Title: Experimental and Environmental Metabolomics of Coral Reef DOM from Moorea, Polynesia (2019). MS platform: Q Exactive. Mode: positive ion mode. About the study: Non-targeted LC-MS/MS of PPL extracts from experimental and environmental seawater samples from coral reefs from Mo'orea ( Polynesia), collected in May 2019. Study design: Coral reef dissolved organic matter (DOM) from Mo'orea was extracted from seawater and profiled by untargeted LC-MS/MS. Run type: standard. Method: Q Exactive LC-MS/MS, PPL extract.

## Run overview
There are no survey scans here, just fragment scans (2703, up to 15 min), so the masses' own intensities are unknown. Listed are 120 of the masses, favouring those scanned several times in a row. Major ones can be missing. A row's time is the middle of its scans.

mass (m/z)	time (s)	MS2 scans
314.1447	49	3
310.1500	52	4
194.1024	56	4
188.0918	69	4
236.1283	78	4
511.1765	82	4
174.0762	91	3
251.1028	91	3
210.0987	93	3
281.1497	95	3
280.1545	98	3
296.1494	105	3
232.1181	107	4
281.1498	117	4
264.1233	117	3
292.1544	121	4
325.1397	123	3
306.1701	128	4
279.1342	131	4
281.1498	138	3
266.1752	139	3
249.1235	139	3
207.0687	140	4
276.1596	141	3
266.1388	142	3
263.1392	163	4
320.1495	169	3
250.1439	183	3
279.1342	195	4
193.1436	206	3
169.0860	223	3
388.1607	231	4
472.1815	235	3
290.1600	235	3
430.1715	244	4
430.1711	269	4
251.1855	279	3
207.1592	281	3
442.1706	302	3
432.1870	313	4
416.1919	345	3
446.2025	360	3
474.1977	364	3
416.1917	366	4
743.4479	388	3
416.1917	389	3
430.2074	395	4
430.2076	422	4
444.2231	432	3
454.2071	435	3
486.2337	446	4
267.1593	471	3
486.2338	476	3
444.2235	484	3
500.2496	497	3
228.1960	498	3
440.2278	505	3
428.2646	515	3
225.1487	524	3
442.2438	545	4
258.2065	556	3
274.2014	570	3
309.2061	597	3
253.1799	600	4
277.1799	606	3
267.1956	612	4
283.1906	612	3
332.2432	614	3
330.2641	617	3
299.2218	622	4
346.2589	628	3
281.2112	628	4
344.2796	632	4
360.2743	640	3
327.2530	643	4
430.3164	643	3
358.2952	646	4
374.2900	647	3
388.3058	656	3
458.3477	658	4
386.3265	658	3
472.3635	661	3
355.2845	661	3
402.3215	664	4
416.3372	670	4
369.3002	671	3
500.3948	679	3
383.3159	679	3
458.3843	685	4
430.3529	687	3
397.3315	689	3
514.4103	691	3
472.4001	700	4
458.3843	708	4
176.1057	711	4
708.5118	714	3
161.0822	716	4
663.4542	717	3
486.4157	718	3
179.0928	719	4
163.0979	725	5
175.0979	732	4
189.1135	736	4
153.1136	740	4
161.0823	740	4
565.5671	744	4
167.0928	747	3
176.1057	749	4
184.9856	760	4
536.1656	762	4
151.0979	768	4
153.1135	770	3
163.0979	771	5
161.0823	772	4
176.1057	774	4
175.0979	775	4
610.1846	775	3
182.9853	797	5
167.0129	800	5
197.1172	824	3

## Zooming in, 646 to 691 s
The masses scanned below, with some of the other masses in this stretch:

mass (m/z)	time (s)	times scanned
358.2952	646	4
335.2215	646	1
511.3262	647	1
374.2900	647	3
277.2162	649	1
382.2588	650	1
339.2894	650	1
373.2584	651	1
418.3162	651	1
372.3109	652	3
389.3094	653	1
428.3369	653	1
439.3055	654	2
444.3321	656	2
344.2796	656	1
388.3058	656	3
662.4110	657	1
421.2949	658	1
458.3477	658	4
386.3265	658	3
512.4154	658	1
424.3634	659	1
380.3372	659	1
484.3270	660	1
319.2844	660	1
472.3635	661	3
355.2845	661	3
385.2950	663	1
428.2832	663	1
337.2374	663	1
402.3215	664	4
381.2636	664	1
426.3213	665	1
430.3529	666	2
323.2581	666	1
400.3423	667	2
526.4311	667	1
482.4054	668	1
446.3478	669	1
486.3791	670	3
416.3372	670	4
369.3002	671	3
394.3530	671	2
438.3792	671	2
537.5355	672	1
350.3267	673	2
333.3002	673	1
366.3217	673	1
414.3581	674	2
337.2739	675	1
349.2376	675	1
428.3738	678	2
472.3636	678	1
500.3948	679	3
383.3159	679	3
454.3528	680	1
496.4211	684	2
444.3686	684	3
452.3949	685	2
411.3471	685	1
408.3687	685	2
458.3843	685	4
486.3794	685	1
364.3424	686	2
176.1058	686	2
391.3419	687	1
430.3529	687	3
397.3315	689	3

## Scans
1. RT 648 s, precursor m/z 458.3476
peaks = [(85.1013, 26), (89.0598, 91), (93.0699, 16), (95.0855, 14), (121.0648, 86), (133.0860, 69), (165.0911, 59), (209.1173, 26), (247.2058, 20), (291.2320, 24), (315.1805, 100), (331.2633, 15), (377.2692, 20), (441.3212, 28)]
Ion C25H48NO6+, likely [M+NH4]+ of C25H44O6; structure open. Class: Benzene and substituted derivatives.
Chance of each structure for C25H44O6 [M+NH4]+:
  CCCCCCC(C)(C)c1ccc(OCCOCCOCCOCCOCCO)cc1 (0.28)
  CCCCCCCCCc1ccc(OCCOCCOCCOCCOCCO)cc1 (0.14)
  not listed (0.58)
Peak formulas, by exact mass:
  85.1013 = C6H13+
  93.0699 = C7H9+
  95.0855 = C7H11+
  121.0648 = C8H9O+
  165.0911 = C10H13O2+
  209.1173 = C12H17O3+
  247.2058 = C17H27O+
  315.1805 = C16H27O6+ (C9H21N lost)
  331.2633 = C22H35O2+
  377.2692 = C23H37O4+
  441.3212 = C25H45O6+ (NH3 lost)

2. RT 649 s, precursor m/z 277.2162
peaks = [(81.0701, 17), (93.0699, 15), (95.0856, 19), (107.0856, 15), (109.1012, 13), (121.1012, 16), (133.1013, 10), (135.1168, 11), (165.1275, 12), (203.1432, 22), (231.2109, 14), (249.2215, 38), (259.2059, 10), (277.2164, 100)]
Composition C18H29O2+; not identified further.
Peak formulas, by exact mass:
  81.0701 = C6H9+ (C12H20O2 lost)
  93.0699 = C7H9+ (C11H20O2 lost)
  95.0856 = C7H11+ (C11H18O2 lost)
  107.0856 = C8H11+ (C10H18O2 lost)
  109.1012 = C8H13+ (C10H16O2 lost)
  121.1012 = C9H13+ (C9H16O2 lost)
  133.1013 = C10H13+ (C8H16O2 lost)
  135.1168 = C10H15+ (C8H14O2 lost)
  165.1275 = C11H17O+ (C7H12O lost)
  203.1432 = C14H19O+ (C4H10O lost)
  231.2109 = C17H27+ (CH2O2 lost)
  249.2215 = C17H29O+ (CO lost)
  259.2059 = C18H27O+ (H2O lost)
  277.2164 = C18H29O2+ precursor

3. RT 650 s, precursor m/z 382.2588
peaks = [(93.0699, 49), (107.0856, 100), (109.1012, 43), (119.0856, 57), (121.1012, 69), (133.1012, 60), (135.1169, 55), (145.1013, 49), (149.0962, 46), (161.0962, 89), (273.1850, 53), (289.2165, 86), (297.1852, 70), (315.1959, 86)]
Ion C21H36NO5+, likely [M+NH4]+ of C21H32O5; structure open.
Peak formulas, by exact mass:
  93.0699 = C7H9+
  107.0856 = C8H11+
  109.1012 = C8H13+
  119.0856 = C9H11+
  121.1012 = C9H13+
  133.1012 = C10H13+
  135.1169 = C10H15+
  145.1013 = C11H13+
  149.0962 = C10H13O+
  161.0962 = C11H13O+
  273.1850 = C18H25O2+
  289.2165 = C19H29O2+ (C2H7NO3 lost)
  297.1852 = C20H25O2+
  315.1959 = C20H27O3+

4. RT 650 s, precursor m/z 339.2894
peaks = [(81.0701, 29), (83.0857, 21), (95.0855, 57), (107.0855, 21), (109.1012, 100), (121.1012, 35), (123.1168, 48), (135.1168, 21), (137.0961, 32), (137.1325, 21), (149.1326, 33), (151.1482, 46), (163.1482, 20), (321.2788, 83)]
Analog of FA 18:2; mass difference +58.0419, +C3H6O. 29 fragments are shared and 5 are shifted. That gives C21H38O3 ([M+H]+). The scaffold is a hypothesis.
Peak formulas, by exact mass:
  81.0701 = C6H9+
  83.0857 = C6H11+
  95.0855 = C7H11+
  107.0855 = C8H11+
  109.1012 = C8H13+
  121.1012 = C9H13+
  123.1168 = C9H15+
  135.1168 = C10H15+
  137.0961 = C9H13O+
  137.1325 = C10H17+
  149.1326 = C11H17+ (C10H22O3 lost)
  151.1482 = C11H19+ (C10H20O3 lost)
  163.1482 = C12H19+ (C9H20O3 lost)
  321.2788 = C21H37O2+ (H2O lost)

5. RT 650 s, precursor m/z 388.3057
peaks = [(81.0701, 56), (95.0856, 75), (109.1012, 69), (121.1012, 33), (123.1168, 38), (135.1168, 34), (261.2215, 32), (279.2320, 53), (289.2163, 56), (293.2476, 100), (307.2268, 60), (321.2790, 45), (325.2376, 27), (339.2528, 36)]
Composition C21H42NO5+; not identified further.
Peak formulas, by exact mass:
  81.0701 = C6H9+
  95.0856 = C7H11+
  109.1012 = C8H13+
  121.1012 = C9H13+
  123.1168 = C9H15+
  135.1168 = C10H15+
  261.2215 = C18H29O+
  279.2320 = C18H31O2+
  289.2163 = C19H29O2+
  293.2476 = C19H33O2+
  307.2268 = C19H31O3+
  325.2376 = C19H33O4+
  339.2528 = C20H35O4+

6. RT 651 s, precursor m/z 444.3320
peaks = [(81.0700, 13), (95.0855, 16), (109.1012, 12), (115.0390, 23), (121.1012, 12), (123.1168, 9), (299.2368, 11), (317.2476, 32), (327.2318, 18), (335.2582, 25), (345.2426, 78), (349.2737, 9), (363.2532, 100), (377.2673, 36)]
Ion C24H46NO6+, likely [M+NH4]+ of C24H42O6; structure open.
Peak formulas, by exact mass:
  81.0700 = C6H9+
  95.0855 = C7H11+
  109.1012 = C8H13+
  115.0390 = C5H7O3+
  121.1012 = C9H13+
  123.1168 = C9H15+
  299.2368 = C21H31O+
  317.2476 = C21H33O2+
  327.2318 = C22H31O2+
  335.2582 = C21H35O3+
  345.2426 = C22H33O3+
  349.2737 = C22H37O3+
  363.2532 = C22H35O4+

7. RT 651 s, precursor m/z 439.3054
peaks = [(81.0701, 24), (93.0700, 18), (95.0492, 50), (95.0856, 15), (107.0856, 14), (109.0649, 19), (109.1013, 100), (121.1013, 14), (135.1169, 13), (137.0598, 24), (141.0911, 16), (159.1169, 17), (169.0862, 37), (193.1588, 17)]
Ion C25H43O6+, likely [M+H]+ of C25H42O6; structure open.
Peak formulas, by exact mass:
  81.0701 = C6H9+
  93.0700 = C7H9+
  95.0492 = C6H7O+
  95.0856 = C7H11+
  107.0856 = C8H11+
  109.0649 = C7H9O+
  109.1013 = C8H13+
  121.1013 = C9H13+
  135.1169 = C10H15+
  137.0598 = C8H9O2+
  141.0911 = C8H13O2+
  159.1169 = C12H15+
  169.0862 = C9H13O3+
  193.1588 = C13H21O+

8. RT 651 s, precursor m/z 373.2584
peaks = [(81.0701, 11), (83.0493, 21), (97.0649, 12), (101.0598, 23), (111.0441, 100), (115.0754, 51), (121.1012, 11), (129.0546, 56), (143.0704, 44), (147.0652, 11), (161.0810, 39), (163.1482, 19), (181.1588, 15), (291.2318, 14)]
Ion C20H37O6+, likely [M+H]+ of C20H36O6; structure open. Class: Fatty Acyls.
Peak formulas, by exact mass:
  81.0701 = C6H9+
  83.0493 = C5H7O+
  97.0649 = C6H9O+
  101.0598 = C5H9O2+
  111.0441 = C6H7O2+
  115.0754 = C6H11O2+
  121.1012 = C9H13+
  129.0546 = C6H9O3+
  143.0704 = C7H11O3+
  147.0652 = C6H11O4+
  161.0810 = C7H13O4+
  163.1482 = C12H19+
  181.1588 = C12H21O+ (C8H16O5 lost)
  291.2318 = C19H31O2+

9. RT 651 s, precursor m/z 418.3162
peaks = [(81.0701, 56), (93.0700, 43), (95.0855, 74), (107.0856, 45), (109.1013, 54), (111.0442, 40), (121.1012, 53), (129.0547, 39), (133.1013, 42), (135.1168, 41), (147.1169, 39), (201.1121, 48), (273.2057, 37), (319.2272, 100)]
Ion C22H44NO6+, likely [M+NH4]+ of C22H40O6; structure open.
Peak formulas, by exact mass:
  81.0701 = C6H9+
  93.0700 = C7H9+
  95.0855 = C7H11+
  107.0856 = C8H11+
  109.1013 = C8H13+
  111.0442 = C6H7O2+
  121.1012 = C9H13+
  129.0547 = C6H9O3+
  133.1013 = C10H13+
  135.1168 = C10H15+
  147.1169 = C11H15+
  201.1121 = C10H17O4+
  273.2057 = C15H29O4+ (C7H15NO2 lost)
  319.2272 = C20H31O3+

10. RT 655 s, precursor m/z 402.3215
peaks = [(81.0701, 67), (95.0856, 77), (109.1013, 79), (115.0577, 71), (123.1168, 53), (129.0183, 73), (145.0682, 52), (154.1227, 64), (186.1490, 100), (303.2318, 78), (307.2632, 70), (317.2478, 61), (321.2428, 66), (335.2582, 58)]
Ion formula probably C22H44NO5+.
Peak formulas, by exact mass:
  81.0701 = C6H9+
  95.0856 = C7H11+
  109.1013 = C8H13+
  123.1168 = C9H15+
  129.0183 = C5H5O4+
  154.1227 = C9H16NO+
  186.1490 = C10H20NO2+
  303.2318 = C20H31O2+
  307.2632 = C20H35O2+
  317.2478 = C21H33O2+
  321.2428 = C20H33O3+
  335.2582 = C21H35O3+

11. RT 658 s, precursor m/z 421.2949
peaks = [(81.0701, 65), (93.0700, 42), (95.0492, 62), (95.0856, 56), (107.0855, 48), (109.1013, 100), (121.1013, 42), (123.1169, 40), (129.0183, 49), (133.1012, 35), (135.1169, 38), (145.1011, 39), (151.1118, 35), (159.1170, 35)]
Composition C25H41O5+; not identified further. Class: Prenol lipids.
Peak formulas, by exact mass:
  81.0701 = C6H9+
  93.0700 = C7H9+
  95.0492 = C6H7O+
  95.0856 = C7H11+
  107.0855 = C8H11+
  109.1013 = C8H13+
  121.1013 = C9H13+
  123.1169 = C9H15+
  129.0183 = C5H5O4+
  133.1012 = C10H13+
  135.1169 = C10H15+
  145.1011 = C11H13+
  151.1118 = C10H15O+
  159.1170 = C12H15+

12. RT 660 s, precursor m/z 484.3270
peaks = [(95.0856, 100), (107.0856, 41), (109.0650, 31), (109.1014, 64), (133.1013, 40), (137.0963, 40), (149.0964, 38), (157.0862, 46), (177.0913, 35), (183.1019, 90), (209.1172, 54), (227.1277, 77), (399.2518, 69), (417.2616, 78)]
Ion C26H46NO7+, likely [M+NH4]+ of C26H42O7; structure open.
Peak formulas, by exact mass:
  95.0856 = C7H11+
  107.0856 = C8H11+
  109.0650 = C7H9O+
  109.1014 = C8H13+
  133.1013 = C10H13+
  137.0963 = C9H13O+
  149.0964 = C10H13O+
  157.0862 = C8H13O3+
  177.0913 = C11H13O2+
  183.1019 = C10H15O3+
  209.1172 = C12H17O3+
  227.1277 = C12H19O4+

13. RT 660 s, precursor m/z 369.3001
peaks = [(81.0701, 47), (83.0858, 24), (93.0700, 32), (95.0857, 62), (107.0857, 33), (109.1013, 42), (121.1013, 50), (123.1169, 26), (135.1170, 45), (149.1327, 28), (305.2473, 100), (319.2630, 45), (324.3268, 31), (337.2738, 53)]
Ion C22H41O4+, likely [M+H]+ of C22H40O4; structure open. Class: Fatty Acyls.
Chance of each structure for C22H40O4 [M+H]+:
  dimethyl (E)-icos-10-enedioate, COC(=O)CCCCCCCCC=CCCCCCCCCC(=O)OC (0.47)
  not listed (0.53)
Peak formulas, by exact mass:
  81.0701 = C6H9+
  83.0858 = C6H11+
  93.0700 = C7H9+
  95.0857 = C7H11+
  107.0857 = C8H11+
  109.1013 = C8H13+
  121.1013 = C9H13+
  123.1169 = C9H15+
  135.1170 = C10H15+
  149.1327 = C11H17+
  305.2473 = C20H33O2+
  319.2630 = C21H35O2+
  337.2738 = C21H37O3+ (CH4O lost)

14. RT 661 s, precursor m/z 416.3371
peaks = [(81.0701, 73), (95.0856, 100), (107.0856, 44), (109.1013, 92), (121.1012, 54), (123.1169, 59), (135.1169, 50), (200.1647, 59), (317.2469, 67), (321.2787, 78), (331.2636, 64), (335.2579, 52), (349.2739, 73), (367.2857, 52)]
Composition C23H46NO5+; not identified further.
Peak formulas, by exact mass:
  81.0701 = C6H9+
  95.0856 = C7H11+
  107.0856 = C8H11+
  109.1013 = C8H13+
  121.1012 = C9H13+
  123.1169 = C9H15+
  135.1169 = C10H15+
  200.1647 = C11H22NO2+
  317.2469 = C21H33O2+
  321.2787 = C21H37O2+
  331.2636 = C22H35O2+
  335.2579 = C21H35O3+
  349.2739 = C22H37O3+
  367.2857 = C22H39O4+

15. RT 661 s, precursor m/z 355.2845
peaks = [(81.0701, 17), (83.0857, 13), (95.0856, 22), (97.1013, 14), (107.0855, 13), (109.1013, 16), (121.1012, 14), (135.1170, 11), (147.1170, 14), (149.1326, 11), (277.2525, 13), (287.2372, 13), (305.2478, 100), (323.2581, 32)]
Ion C21H39O4+, likely [M+H]+ of C21H38O4; structure open.
Peak formulas, by exact mass:
  81.0701 = C6H9+
  83.0857 = C6H11+
  95.0856 = C7H11+
  97.1013 = C7H13+
  107.0855 = C8H11+
  109.1013 = C8H13+
  121.1012 = C9H13+
  135.1170 = C10H15+
  147.1170 = C11H15+
  149.1326 = C11H17+
  277.2525 = C19H33O+ (C2H6O3 lost)
  287.2372 = C20H31O+
  305.2478 = C20H33O2+
  323.2581 = C20H35O3+ (CH4O lost)

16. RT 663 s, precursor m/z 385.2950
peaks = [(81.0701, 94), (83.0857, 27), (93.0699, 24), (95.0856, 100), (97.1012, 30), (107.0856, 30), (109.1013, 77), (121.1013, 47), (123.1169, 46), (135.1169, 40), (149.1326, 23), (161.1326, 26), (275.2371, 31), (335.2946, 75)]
Ion C22H41O5+, likely [M+H]+ of C22H40O5; structure open.
Peak formulas, by exact mass:
  81.0701 = C6H9+
  83.0857 = C6H11+
  93.0699 = C7H9+
  95.0856 = C7H11+
  97.1012 = C7H13+
  107.0856 = C8H11+
  109.1013 = C8H13+
  121.1013 = C9H13+
  123.1169 = C9H15+
  135.1169 = C10H15+
  149.1326 = C11H17+
  161.1326 = C12H17+
  275.2371 = C19H31O+

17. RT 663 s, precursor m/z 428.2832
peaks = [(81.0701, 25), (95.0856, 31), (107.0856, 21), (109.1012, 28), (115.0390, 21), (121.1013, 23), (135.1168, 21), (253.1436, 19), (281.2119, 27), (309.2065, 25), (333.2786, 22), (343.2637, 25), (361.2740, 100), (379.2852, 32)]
Best formula C23H41NO4S as [M+H]+; not identified further.
Peak formulas, by exact mass:
  81.0701 = C6H9+
  95.0856 = C7H11+
  107.0856 = C8H11+
  109.1012 = C8H13+
  115.0390 = C5H7O3+
  121.1013 = C9H13+
  135.1168 = C10H15+
  253.1436 = C14H21O4+ (C9H21NS lost)
  281.2119 = C17H29O3+ (C6H13NOS lost)
  309.2065 = C18H29O4+ (C5H13NS lost)
  333.2786 = C22H37O2+ (CH5NO2S lost)
  343.2637 = C23H35O2+
  361.2740 = C23H37O3+
  379.2852 = C23H39O4+ (H3NS lost)

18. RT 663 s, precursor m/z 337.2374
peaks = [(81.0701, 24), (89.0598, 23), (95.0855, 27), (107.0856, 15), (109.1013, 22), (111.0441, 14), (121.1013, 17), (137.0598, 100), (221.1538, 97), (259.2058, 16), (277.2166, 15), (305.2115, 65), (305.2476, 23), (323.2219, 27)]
Composition C20H33O4+; not identified further.
Peak formulas, by exact mass:
  81.0701 = C6H9+
  95.0855 = C7H11+
  107.0856 = C8H11+
  109.1013 = C8H13+
  111.0441 = C6H7O2+
  121.1013 = C9H13+
  137.0598 = C8H9O2+
  221.1538 = C14H21O2+ (C6H12O2 lost)
  259.2058 = C18H27O+ (C2H6O3 lost)
  277.2166 = C18H29O2+ (C2H4O2 lost)
  305.2115 = C19H29O3+ (CH4O lost)
  323.2219 = C19H31O4+ (CH2 lost)

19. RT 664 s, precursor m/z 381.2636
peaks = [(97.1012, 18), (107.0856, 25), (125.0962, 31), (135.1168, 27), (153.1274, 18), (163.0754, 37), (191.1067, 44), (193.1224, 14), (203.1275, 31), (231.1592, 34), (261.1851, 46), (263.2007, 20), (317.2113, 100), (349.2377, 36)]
Composition C22H37O5+; not identified further.
Peak formulas, by exact mass:
  97.1012 = C7H13+
  107.0856 = C8H11+
  125.0962 = C8H13O+
  135.1168 = C10H15+
  153.1274 = C10H17O+
  163.0754 = C10H11O2+
  191.1067 = C12H15O2+ (C10H22O3 lost)
  193.1224 = C12H17O2+ (C10H20O3 lost)
  203.1275 = C10H19O4+ (C12H18O lost)
  231.1592 = C12H23O4+ (C10H14O lost)
  261.1851 = C17H25O2+ (C5H12O3 lost)
  263.2007 = C17H27O2+ (C5H10O3 lost)
  317.2113 = C20H29O3+
  349.2377 = C21H33O4+ (CH4O lost)

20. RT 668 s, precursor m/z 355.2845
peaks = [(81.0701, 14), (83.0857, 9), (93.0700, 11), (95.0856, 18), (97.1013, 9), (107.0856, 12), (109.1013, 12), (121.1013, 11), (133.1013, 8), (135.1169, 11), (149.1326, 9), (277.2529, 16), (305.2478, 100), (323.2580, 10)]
Ion C21H39O4+, likely [M+H]+ of C21H38O4; structure open.
Peak formulas, by exact mass:
  81.0701 = C6H9+
  83.0857 = C6H11+
  93.0700 = C7H9+
  95.0856 = C7H11+
  97.1013 = C7H13+
  107.0856 = C8H11+
  109.1013 = C8H13+
  121.1013 = C9H13+
  133.1013 = C10H13+
  135.1169 = C10H15+
  149.1326 = C11H17+
  277.2529 = C19H33O+ (C2H6O3 lost)
  305.2478 = C20H33O2+
  323.2580 = C20H35O3+ (CH4O lost)

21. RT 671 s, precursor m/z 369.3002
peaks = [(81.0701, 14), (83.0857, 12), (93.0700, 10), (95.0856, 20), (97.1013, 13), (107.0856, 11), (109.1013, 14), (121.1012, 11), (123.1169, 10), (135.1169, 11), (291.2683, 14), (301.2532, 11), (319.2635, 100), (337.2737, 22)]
Ion C22H41O4+, likely [M+H]+ of C22H40O4; structure open. Class: Fatty Acyls.
Peak formulas, by exact mass:
  81.0701 = C6H9+
  83.0857 = C6H11+
  93.0700 = C7H9+
  95.0856 = C7H11+
  97.1013 = C7H13+
  107.0856 = C8H11+
  109.1013 = C8H13+
  121.1012 = C9H13+
  123.1169 = C9H15+
  135.1169 = C10H15+
  291.2683 = C20H35O+ (C2H6O3 lost)
  301.2532 = C21H33O+
  319.2635 = C21H35O2+
  337.2737 = C21H37O3+ (CH4O lost)

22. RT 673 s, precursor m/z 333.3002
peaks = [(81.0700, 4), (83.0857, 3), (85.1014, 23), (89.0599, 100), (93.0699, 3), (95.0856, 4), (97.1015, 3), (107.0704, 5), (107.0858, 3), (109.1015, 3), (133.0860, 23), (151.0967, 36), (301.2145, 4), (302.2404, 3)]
[M+H]+ of C19H40O4; a weak lead is 2-[2-(2-tridecoxyethoxy)ethoxy]ethanol, CCCCCCCCCCCCCOCCOCCOCCO or something close to it. Class: Organooxygen compounds.
Peak formulas, by exact mass:
  81.0700 = C6H9+
  85.1014 = C6H13+
  107.0704 = C4H11O3+
  151.0967 = C6H15O4+ (C13H26 lost)

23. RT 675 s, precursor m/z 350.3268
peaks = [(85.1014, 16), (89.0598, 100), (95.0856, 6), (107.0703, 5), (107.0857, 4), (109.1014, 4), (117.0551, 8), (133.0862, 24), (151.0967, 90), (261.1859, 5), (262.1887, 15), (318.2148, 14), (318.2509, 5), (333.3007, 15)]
Comes out with scan 22, and together they fit one molecule, C19H40O4, as [M+H]+ there and [M+NH4]+ here. [M+NH4]+ of C19H40O4; a weak lead is 2-[2-(2-tridecoxyethoxy)ethoxy]ethanol, CCCCCCCCCCCCCOCCOCCOCCO or something close to it. Class: Organooxygen compounds.
Peak formulas, by exact mass:
  85.1014 = C6H13+
  95.0856 = C7H11+
  107.0703 = C4H11O3+
  109.1014 = C8H13+
  117.0551 = C5H9O3+
  151.0967 = C6H15O4+ (C13H29N lost)
  333.3007 = C19H41O4+ (NH3 lost)

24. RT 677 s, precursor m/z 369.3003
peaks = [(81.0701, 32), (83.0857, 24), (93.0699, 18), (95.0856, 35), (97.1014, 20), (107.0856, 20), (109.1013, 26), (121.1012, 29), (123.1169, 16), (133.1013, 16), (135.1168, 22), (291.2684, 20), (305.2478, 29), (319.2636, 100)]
Ion C22H41O4+, likely [M+H]+ of C22H40O4; structure open. Class: Fatty Acyls.
Peak formulas, by exact mass:
  81.0701 = C6H9+
  83.0857 = C6H11+
  93.0699 = C7H9+
  95.0856 = C7H11+
  97.1014 = C7H13+
  107.0856 = C8H11+
  109.1013 = C8H13+
  121.1012 = C9H13+
  123.1169 = C9H15+
  133.1013 = C10H13+
  135.1168 = C10H15+
  291.2684 = C20H35O+ (C2H6O3 lost)
  305.2478 = C20H33O2+
  319.2636 = C21H35O2+

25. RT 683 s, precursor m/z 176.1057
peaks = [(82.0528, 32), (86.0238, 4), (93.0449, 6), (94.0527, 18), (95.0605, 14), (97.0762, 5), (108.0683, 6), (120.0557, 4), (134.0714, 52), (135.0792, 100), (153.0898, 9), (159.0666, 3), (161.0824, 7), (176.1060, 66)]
Fragments with one fitting formula: 161.0824 C8H9N4+, 134.0714 C7H8N3+.

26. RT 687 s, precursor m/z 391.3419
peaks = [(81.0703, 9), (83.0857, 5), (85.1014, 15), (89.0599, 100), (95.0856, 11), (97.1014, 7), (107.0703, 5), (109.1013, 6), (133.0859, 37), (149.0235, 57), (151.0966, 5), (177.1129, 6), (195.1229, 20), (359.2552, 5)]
[M+H]+ of C22H46O5; a weak lead is 2-[2-[2-(2-tetradecoxyethoxy)ethoxy]ethoxy]ethanol, CCCCCCCCCCCCCCOCCOCCOCCOCCO or something close to it. Class: Organooxygen compounds.
Peak formulas, by exact mass:
  81.0703 = C6H9+
  83.0857 = C6H11+
  85.1014 = C6H13+
  95.0856 = C7H11+
  97.1014 = C7H13+
  107.0703 = C4H11O3+
  109.1013 = C8H13+
  151.0966 = C6H15O4+
  195.1229 = C8H19O5+ (C14H28 lost)

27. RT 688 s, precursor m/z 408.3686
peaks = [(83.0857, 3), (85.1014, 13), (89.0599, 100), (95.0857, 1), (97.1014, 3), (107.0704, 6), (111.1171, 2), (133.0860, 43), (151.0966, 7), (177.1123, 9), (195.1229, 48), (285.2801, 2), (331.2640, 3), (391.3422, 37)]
Elutes with scan 26, and together they fit one molecule, C22H46O5, as [M+H]+ there and [M+NH4]+ here. [M+NH4]+ of C22H46O5; a weak lead is 2-[2-[2-(2-tetradecoxyethoxy)ethoxy]ethoxy]ethanol, CCCCCCCCCCCCCCOCCOCCOCCOCCO or something close to it. Class: Organooxygen compounds.
Peak formulas, by exact mass:
  85.1014 = C6H13+
  107.0704 = C4H11O3+
  151.0966 = C6H15O4+
  195.1229 = C8H19O5+
  391.3422 = C22H47O5+ (NH3 lost)

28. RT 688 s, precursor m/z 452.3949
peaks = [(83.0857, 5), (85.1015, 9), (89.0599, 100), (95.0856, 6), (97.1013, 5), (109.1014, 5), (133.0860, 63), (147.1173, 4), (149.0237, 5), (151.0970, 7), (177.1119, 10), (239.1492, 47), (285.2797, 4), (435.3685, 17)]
[M+NH4]+ of C24H50O6; a weak lead is CCCCCCCCCCCCCCOCCOCCOCCOCCOCCO or something close to it. Class: Organooxygen compounds.
Chance of each structure for C24H50O6 [M+NH4]+:
  CCCCCCCCCCCCCCOCCOCCOCCOCCOCCO (0.22)
  not listed (0.78)
Peak formulas, by exact mass:
  83.0857 = C6H11+
  85.1015 = C6H13+
  95.0856 = C7H11+
  97.1013 = C7H13+
  109.1014 = C8H13+
  147.1173 = C11H15+
  151.0970 = C6H15O4+
  239.1492 = C10H23O6+
  435.3685 = C24H51O6+ (NH3 lost)

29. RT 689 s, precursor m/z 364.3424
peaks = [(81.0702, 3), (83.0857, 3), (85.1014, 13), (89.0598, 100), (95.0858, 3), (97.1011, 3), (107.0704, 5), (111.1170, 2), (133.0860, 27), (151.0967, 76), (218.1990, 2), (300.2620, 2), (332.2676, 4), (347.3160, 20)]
[M+NH4]+ of C20H42O4; a weak lead is 2-[2-(2-tetradecoxyethoxy)ethoxy]ethanol, CCCCCCCCCCCCCCOCCOCCOCCO or something close to it. Class: Organooxygen compounds.
Peak formulas, by exact mass:
  85.1014 = C6H13+
  107.0704 = C4H11O3+
  151.0967 = C6H15O4+
  347.3160 = C20H43O4+ (NH3 lost)

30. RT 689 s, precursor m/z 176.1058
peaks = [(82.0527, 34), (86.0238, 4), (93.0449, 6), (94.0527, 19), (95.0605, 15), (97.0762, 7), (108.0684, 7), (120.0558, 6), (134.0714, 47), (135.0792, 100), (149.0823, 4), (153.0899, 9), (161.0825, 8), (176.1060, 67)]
Fragments with one fitting formula: 161.0825 C8H9N4+, 134.0714 C7H8N3+, 120.0558 C6H6N3+.

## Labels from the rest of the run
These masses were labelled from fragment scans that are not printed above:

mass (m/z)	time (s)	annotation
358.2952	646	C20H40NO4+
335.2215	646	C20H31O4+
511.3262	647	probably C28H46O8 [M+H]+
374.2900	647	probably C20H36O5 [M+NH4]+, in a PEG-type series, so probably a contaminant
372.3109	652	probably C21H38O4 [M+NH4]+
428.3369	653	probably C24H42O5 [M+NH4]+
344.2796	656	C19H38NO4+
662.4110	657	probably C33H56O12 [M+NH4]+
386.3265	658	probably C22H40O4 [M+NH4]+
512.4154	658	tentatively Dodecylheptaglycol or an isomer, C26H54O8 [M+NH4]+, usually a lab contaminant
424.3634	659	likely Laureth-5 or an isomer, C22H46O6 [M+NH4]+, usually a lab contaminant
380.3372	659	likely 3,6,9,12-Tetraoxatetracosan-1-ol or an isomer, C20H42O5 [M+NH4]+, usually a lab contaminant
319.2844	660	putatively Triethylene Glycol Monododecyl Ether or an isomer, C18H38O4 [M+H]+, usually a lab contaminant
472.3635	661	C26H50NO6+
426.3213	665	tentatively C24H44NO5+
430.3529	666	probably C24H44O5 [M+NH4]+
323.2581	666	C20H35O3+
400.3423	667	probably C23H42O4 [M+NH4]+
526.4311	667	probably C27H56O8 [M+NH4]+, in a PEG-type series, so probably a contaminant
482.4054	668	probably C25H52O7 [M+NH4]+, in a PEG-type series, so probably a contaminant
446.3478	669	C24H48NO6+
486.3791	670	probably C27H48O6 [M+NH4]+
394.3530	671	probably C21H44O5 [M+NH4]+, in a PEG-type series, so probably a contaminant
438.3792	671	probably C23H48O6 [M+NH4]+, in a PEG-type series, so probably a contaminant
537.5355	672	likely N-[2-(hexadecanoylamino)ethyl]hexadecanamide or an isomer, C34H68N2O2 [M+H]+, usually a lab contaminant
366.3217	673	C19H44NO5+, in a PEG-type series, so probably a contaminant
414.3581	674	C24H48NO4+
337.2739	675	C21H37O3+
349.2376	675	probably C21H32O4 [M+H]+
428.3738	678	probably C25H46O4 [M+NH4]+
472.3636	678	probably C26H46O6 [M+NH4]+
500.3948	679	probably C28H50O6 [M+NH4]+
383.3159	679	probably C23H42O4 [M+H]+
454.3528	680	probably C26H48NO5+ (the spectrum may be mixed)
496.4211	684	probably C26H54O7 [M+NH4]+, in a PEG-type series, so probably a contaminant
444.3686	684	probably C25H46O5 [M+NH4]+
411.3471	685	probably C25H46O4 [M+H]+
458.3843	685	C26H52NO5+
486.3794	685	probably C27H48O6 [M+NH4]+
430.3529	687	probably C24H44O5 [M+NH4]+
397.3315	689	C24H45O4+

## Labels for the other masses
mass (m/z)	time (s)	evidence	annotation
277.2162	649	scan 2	C18H29O2+
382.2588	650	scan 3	probably C21H32O5 [M+NH4]+
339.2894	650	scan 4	probably C21H38O3 [M+H]+
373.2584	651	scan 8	probably C20H36O6 [M+H]+
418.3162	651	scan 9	probably C22H40O6 [M+NH4]+, in a PEG-type series, so probably a contaminant
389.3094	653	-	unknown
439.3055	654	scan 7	probably C25H42O6 [M+H]+
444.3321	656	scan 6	probably C24H42O6 [M+NH4]+
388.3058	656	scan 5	C21H42NO5+
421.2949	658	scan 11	C25H41O5+
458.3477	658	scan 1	probably C25H44O6 [M+NH4]+
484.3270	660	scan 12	probably C26H42O7 [M+NH4]+
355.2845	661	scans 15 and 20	probably C21H38O4 [M+H]+
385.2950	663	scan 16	probably C22H40O5 [M+H]+
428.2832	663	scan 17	probably C23H41NO4S [M+H]+
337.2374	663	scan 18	C20H33O4+
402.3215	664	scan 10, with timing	probably [M+NH4]+ of the molecule that gives 385.2950 (C22H40O5)
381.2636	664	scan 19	C22H37O5+
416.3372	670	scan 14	C23H46NO5+
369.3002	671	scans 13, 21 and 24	probably C22H40O4 [M+H]+
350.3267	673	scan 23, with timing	probably [M+NH4]+ of the molecule that gives 333.3002 (tentatively 2-[2-(2-tridecoxyethoxy)ethoxy]ethanol or an isomer), usually a lab contaminant
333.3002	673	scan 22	tentatively 2-[2-(2-tridecoxyethoxy)ethoxy]ethanol or an isomer, C19H40O4 [M+H]+, usually a lab contaminant
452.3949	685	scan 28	tentatively CCCCCCCCCCCCCCOCCOCCOCCOCCOCCO or an isomer, C24H50O6 [M+NH4]+, usually a lab contaminant
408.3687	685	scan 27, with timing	probably [M+NH4]+ of the molecule that gives 391.3419 (C22H46O5), usually a lab contaminant
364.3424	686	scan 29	tentatively 2-[2-(2-tetradecoxyethoxy)ethoxy]ethanol or an isomer, C20H42O4 [M+NH4]+, usually a lab contaminant
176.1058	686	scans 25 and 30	unknown
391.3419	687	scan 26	tentatively 2-[2-[2-(2-tetradecoxyethoxy)ethoxy]ethoxy]ethanol or an isomer, C22H46O5 [M+H]+, usually a lab contaminant

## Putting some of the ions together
- At 663 s, 2 masses probably come from one molecule, C22H40O5: 385.2950 [M+H]+ and 402.3215 [M+NH4]+.
- At 673 s, 2 masses probably come from one molecule, tentatively 2-[2-(2-tridecoxyethoxy)ethoxy]ethanol or an isomer (C19H40O4), usually a lab contaminant: 333.3002 [M+H]+ and 350.3267 [M+NH4]+.
- At 687 s, 2 masses probably come from one molecule, tentatively 2-[2-[2-(2-tetradecoxyethoxy)ethoxy]ethoxy]ethanol or an isomer (C22H46O5), usually a lab contaminant: 391.3419 [M+H]+ and 408.3687 [M+NH4]+.